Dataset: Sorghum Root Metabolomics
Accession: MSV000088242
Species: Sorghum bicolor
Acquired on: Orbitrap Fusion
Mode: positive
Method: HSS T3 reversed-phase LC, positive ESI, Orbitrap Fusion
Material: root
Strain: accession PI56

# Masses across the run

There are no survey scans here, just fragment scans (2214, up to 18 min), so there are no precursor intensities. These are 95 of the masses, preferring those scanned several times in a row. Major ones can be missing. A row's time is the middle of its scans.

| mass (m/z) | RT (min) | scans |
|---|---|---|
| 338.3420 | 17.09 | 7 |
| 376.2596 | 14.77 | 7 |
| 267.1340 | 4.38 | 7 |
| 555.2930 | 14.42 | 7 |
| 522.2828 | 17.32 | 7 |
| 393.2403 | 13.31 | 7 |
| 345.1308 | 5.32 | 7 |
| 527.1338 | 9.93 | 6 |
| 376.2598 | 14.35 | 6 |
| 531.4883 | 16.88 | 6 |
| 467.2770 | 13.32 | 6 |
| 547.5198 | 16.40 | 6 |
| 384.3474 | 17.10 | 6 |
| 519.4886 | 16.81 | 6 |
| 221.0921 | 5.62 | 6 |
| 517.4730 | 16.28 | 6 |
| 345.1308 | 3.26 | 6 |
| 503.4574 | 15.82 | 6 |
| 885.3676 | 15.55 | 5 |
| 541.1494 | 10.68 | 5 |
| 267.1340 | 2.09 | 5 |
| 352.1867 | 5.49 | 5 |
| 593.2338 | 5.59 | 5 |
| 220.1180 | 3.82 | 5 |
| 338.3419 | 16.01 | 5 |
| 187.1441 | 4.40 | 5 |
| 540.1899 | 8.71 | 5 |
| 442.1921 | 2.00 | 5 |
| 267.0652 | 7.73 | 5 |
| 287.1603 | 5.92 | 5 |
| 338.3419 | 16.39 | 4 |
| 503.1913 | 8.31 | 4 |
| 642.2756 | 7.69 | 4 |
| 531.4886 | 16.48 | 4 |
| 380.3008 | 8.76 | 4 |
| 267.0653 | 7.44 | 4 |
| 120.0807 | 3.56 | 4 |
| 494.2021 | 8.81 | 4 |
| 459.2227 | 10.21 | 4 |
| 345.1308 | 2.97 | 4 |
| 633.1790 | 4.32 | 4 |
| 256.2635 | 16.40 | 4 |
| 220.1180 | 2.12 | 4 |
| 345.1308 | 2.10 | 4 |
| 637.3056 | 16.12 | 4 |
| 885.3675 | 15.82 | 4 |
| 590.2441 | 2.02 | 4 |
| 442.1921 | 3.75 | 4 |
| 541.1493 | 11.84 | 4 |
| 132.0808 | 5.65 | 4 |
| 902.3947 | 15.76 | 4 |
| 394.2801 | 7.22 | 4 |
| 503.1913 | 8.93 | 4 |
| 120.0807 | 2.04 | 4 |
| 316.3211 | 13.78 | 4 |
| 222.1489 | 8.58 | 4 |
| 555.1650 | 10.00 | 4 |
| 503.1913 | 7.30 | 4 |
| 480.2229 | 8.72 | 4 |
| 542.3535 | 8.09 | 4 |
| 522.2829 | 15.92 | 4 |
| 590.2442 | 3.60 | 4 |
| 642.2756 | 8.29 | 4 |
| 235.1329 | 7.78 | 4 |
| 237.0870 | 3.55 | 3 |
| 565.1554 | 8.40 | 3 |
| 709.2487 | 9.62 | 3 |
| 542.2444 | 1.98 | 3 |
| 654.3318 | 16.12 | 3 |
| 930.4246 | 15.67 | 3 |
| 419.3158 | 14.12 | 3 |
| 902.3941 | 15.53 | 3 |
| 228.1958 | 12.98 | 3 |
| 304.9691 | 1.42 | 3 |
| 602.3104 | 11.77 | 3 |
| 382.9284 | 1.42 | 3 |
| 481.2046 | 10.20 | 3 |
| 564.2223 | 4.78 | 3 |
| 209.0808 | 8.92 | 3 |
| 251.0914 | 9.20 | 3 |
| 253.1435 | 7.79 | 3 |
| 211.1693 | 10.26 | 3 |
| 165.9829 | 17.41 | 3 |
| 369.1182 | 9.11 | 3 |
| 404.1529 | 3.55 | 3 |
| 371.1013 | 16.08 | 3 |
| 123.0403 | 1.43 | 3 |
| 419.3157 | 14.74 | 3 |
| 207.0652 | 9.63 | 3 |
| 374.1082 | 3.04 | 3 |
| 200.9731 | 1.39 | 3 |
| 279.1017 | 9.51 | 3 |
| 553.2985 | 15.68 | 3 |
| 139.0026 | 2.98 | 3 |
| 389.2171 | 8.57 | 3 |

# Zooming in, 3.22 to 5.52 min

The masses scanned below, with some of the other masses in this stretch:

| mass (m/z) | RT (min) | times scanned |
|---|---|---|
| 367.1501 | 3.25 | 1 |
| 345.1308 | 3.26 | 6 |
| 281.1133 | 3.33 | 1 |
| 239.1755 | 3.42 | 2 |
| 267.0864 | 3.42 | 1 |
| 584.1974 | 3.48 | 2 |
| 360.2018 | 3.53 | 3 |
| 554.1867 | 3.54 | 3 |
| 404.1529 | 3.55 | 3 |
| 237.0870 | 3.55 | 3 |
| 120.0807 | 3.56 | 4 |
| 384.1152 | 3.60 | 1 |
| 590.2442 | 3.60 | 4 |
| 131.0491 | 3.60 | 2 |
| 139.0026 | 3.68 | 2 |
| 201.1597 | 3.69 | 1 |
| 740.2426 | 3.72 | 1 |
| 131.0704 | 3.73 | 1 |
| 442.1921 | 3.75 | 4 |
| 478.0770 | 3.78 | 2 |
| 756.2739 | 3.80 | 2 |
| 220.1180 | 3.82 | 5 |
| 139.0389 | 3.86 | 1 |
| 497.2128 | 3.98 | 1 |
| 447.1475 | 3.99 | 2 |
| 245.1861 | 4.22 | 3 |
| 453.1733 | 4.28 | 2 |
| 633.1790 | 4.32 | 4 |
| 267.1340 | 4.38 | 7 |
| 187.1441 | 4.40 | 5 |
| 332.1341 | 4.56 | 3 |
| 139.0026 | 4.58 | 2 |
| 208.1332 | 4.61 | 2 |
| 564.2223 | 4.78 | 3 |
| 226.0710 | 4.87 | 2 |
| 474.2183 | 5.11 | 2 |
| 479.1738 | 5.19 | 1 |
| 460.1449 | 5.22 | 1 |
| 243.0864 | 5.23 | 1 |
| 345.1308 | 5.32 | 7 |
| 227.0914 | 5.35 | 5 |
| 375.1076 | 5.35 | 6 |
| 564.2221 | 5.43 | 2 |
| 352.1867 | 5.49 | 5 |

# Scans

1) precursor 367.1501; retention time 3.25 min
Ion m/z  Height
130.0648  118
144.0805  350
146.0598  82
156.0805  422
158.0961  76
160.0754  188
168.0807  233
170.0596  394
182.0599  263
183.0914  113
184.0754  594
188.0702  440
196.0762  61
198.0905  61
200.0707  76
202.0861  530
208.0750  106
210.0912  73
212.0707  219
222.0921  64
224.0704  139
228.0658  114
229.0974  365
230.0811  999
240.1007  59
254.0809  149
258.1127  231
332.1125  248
C17H23N2O7+ fits the precursor's mass; [M+H]+ of C17H22N2O7. Structure not assigned.

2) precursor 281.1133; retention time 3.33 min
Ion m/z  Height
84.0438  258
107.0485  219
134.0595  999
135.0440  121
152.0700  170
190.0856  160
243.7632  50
Ion C13H17N2O5+, likely [M+H]+ of C13H16N2O5; structure open. Likely class: Carboxylic acids and derivatives.
Possible structures for C13H16N2O5 [M+H]+ (probability): NC(CCC(=O)NCc1ccc(C(=O)O)cc1)C(=O)O 0.20; NC(CCC(=O)NCC(=O)c1ccc(O)cc1)C(=O)O (in silico) 0.13; 2-[[4-(aminomethyl)benzoyl]amino]pentanedioic acid, NCc1ccc(C(=O)NC(CCC(=O)O)C(=O)O)cc1 0.04; something else 0.63

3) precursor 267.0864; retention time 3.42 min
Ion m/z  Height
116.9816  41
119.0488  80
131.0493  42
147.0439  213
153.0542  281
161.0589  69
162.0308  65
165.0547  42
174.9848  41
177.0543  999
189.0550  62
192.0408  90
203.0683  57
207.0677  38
Composition C13H15O6+; not identified further.

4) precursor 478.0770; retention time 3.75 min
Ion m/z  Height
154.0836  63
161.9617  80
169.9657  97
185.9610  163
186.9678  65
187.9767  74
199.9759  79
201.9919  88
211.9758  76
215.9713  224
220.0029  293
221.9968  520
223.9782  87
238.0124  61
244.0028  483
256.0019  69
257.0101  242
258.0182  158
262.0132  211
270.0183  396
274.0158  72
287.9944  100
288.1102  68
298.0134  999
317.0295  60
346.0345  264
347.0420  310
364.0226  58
Probably not a sample metabolite as such: iron adduct ion, FeC17H26O12+.

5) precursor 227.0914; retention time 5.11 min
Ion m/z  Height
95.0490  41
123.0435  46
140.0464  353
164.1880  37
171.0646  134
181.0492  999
Losses from the precursor: C2H6O to 181.0492. Tentatively COc1cc(C(=O)CCO)cc(OC)c1O or a related isomer (C11H14O5, [M+H]+). Likely class: Organooxygen compounds.
Possible structures for C11H14O5 [M+H]+ (probability): COc1cc(C(=O)CCO)cc(OC)c1O 0.31; 3-hydroxy-1-(3-hydroxy-4,5-dimethoxyphenyl)propan-1-one, COc1cc(C(=O)CCO)cc(O)c1OC 0.04; something else 0.65

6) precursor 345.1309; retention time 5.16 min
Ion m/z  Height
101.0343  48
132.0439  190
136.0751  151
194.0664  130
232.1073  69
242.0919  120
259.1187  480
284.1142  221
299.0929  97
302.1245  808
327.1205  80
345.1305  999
Probably not a sample metabolite as such: calcium adduct ion, CaC11H26N2O6Na+.

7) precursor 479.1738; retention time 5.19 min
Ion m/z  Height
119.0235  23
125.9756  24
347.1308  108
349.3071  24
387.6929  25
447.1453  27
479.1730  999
Losses from the precursor: CH4O to 447.1453, C5H8O4 to 347.1308. Best ion formula, uncertain: C18H32NaO13+.
Possible structures for C18H32O13 [M+Na]+ (probability): COC1OC(C)C(O)C(O)C1OC1OC(C)C(OC2OCC(O)C(O)C2O)C(O)C1O 0.14; something else 0.86

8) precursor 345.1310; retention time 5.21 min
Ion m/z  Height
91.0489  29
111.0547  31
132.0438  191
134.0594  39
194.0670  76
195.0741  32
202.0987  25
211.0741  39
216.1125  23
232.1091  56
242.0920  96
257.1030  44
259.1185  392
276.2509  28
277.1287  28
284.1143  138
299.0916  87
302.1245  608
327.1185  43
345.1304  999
Probably not a sample metabolite as such: calcium adduct ion, CaC11H26N2O6Na+.

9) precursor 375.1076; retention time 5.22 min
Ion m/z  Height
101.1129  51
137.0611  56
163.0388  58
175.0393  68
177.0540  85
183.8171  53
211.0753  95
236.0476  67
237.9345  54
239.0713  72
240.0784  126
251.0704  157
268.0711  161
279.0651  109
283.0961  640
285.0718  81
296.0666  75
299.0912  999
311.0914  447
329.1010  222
Losses from the precursor: CH2O2 to 329.1010, CH2O2 + H2O to 311.0914. Ion C19H19O8+, likely [M+H]+ of C19H18O8; structure open.
Possible structures for C19H18O8 [M+H]+ (probability): COc1cc(C2Oc3c(OC)cc(C(=O)C(=O)O)cc3C2CO)ccc1O (in silico) 0.16; something else 0.84

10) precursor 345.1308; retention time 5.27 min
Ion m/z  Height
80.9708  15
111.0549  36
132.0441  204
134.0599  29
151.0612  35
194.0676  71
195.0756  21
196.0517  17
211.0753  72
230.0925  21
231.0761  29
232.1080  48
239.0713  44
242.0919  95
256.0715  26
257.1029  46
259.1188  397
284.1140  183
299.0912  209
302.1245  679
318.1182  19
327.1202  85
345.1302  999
Probably not a sample metabolite as such: calcium adduct ion, CaC11H26N2O6Na+.

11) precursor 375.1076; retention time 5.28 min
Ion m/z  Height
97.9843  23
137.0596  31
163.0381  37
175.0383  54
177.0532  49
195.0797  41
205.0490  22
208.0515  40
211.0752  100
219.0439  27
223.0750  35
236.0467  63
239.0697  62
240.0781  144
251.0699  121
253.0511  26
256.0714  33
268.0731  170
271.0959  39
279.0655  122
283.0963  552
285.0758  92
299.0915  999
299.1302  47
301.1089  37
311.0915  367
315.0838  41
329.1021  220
Losses from the precursor: CH2O2 to 329.1021, CH2O2 + H2O to 311.0915. Ion C19H19O8+, likely [M+H]+ of C19H18O8; structure open.
Possible structures for C19H18O8 [M+H]+ (probability): COc1cc(C2Oc3c(OC)cc(C(=O)C(=O)O)cc3C2CO)ccc1O (in silico) 0.16; something else 0.84

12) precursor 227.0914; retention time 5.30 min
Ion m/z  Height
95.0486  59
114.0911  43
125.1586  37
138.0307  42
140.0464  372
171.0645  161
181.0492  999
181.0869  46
Losses from the precursor: C2H6O to 181.0492. Tentatively COc1cc(C(=O)CCO)cc(OC)c1O or a related isomer (C11H14O5, [M+H]+). Likely class: Organooxygen compounds.
Possible structures for C11H14O5 [M+H]+ (probability): COc1cc(C(=O)CCO)cc(OC)c1O 0.30; 3-hydroxy-1-(3-hydroxy-4,5-dimethoxyphenyl)propan-1-one, COc1cc(C(=O)CCO)cc(O)c1OC 0.04; something else 0.66

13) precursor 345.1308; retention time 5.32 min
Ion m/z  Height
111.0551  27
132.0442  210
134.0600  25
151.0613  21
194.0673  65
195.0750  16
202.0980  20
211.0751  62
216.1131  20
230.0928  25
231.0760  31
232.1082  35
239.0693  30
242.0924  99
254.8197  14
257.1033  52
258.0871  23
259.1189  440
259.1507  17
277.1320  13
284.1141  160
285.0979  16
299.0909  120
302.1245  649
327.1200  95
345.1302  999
Probably not a sample metabolite as such: calcium adduct ion, CaC11H26N2O6Na+.

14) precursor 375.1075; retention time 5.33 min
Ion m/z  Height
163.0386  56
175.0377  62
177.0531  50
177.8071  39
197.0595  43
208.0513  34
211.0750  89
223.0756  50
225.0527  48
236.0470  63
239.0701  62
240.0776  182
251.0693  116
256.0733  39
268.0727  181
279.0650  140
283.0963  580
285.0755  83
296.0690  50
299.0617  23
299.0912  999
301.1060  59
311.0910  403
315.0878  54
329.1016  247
Losses from the precursor: CH2O2 to 329.1016, CH2O2 + H2O to 311.0910. Ion C19H19O8+, likely [M+H]+ of C19H18O8; structure open.
Possible structures for C19H18O8 [M+H]+ (probability): COc1cc(C2Oc3c(OC)cc(C(=O)C(=O)O)cc3C2CO)ccc1O (in silico) 0.16; something else 0.84

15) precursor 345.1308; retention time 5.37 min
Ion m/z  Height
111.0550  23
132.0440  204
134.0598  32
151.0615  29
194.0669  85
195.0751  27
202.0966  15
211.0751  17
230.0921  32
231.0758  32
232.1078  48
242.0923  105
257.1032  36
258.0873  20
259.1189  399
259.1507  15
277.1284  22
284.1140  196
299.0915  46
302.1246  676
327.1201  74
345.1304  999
Probably not a sample metabolite as such: calcium adduct ion, CaC11H26N2O6Na+.

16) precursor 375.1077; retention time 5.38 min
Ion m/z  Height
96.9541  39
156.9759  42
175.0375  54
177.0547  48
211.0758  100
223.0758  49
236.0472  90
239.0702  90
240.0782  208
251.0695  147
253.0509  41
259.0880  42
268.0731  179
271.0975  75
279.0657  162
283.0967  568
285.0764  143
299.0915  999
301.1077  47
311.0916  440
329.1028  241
Losses from the precursor: CH2O2 + H2O to 311.0916. Ion C19H19O8+, likely [M+H]+ of C19H18O8; structure open.

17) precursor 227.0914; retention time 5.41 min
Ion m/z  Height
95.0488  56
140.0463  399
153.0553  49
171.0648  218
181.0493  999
Losses from the precursor: C2H6O to 181.0493. Tentatively COc1cc(C(=O)CCO)cc(OC)c1O or a related isomer (C11H14O5, [M+H]+). Likely class: Organooxygen compounds.
Possible structures for C11H14O5 [M+H]+ (probability): COc1cc(C(=O)CCO)cc(OC)c1O 0.31; 3-hydroxy-1-(3-hydroxy-4,5-dimethoxyphenyl)propan-1-one, COc1cc(C(=O)CCO)cc(O)c1OC 0.04; something else 0.65

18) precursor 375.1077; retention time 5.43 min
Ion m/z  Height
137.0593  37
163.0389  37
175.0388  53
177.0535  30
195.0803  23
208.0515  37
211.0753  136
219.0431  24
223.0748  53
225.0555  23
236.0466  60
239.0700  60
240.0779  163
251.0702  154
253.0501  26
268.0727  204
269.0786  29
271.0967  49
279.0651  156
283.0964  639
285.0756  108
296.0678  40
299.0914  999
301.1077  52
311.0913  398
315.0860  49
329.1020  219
Losses from the precursor: CH2O2 to 329.1020, CH2O2 + H2O to 311.0913. Ion C19H19O8+, likely [M+H]+ of C19H18O8; structure open.
Possible structures for C19H18O8 [M+H]+ (probability): COc1cc(C2Oc3c(OC)cc(C(=O)C(=O)O)cc3C2CO)ccc1O (in silico) 0.16; something else 0.84

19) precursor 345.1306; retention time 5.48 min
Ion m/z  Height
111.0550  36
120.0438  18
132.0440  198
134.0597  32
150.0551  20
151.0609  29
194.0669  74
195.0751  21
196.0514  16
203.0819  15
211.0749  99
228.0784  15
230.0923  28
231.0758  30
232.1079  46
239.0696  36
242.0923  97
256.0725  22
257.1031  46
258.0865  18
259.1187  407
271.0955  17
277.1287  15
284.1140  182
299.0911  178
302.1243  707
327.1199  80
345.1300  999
Probably not a sample metabolite as such: calcium adduct ion, CaC11H26N2O6Na+.

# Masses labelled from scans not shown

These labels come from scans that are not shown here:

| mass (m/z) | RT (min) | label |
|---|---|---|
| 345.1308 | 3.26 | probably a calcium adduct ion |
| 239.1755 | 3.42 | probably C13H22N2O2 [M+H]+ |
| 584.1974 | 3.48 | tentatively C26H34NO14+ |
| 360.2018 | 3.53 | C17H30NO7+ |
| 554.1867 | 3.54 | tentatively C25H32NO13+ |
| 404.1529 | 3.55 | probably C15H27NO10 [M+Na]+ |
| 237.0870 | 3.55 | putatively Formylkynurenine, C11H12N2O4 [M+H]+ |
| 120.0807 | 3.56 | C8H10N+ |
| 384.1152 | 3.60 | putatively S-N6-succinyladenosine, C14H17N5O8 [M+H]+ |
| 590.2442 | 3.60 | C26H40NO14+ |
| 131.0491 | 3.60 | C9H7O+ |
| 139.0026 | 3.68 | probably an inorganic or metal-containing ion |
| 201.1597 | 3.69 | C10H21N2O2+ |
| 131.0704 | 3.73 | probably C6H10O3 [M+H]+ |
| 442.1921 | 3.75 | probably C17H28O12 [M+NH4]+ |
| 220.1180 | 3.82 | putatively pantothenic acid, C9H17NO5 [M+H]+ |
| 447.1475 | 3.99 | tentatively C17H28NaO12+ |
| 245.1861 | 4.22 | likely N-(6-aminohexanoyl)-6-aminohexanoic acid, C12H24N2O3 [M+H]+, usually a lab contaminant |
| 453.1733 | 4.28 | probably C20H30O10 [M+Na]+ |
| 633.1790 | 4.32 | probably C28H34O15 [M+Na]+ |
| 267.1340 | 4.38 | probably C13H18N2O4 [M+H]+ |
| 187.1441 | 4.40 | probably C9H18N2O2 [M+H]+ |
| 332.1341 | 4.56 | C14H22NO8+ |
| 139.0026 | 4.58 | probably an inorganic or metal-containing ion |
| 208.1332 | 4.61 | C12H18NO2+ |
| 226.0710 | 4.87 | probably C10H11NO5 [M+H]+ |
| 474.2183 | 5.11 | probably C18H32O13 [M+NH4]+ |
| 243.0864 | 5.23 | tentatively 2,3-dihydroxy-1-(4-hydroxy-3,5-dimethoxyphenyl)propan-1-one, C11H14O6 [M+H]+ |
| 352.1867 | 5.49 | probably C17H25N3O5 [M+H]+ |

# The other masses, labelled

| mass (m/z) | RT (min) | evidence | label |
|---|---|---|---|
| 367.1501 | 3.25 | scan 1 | probably C17H22N2O7 [M+H]+ |
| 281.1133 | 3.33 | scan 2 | probably C13H16N2O5 [M+H]+ |
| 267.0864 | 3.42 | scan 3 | C13H15O6+ |
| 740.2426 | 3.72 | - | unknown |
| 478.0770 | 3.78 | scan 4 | probably an iron adduct ion |
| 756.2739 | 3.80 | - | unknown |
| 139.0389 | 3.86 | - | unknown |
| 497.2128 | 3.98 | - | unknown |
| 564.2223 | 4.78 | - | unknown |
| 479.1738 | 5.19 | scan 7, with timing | probably [M+Na]+ of the molecule that gives 474.2183 (C18H32O13) |
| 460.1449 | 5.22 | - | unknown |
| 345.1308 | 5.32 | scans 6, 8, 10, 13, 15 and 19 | probably a calcium adduct ion |
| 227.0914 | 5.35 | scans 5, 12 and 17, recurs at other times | tentatively COc1cc(C(=O)CCO)cc(OC)c1O or an isomer, C11H14O5 [M+H]+ (perhaps background, or a peak's tail) |
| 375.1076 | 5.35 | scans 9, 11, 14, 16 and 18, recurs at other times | probably C19H18O8 [M+H]+ (perhaps background, or a peak's tail) |
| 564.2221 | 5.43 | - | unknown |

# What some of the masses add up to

- At 5.11 min, 2 masses probably come from one molecule, C18H32O13: 474.2183 [M+NH4]+ and 479.1738 [M+Na]+.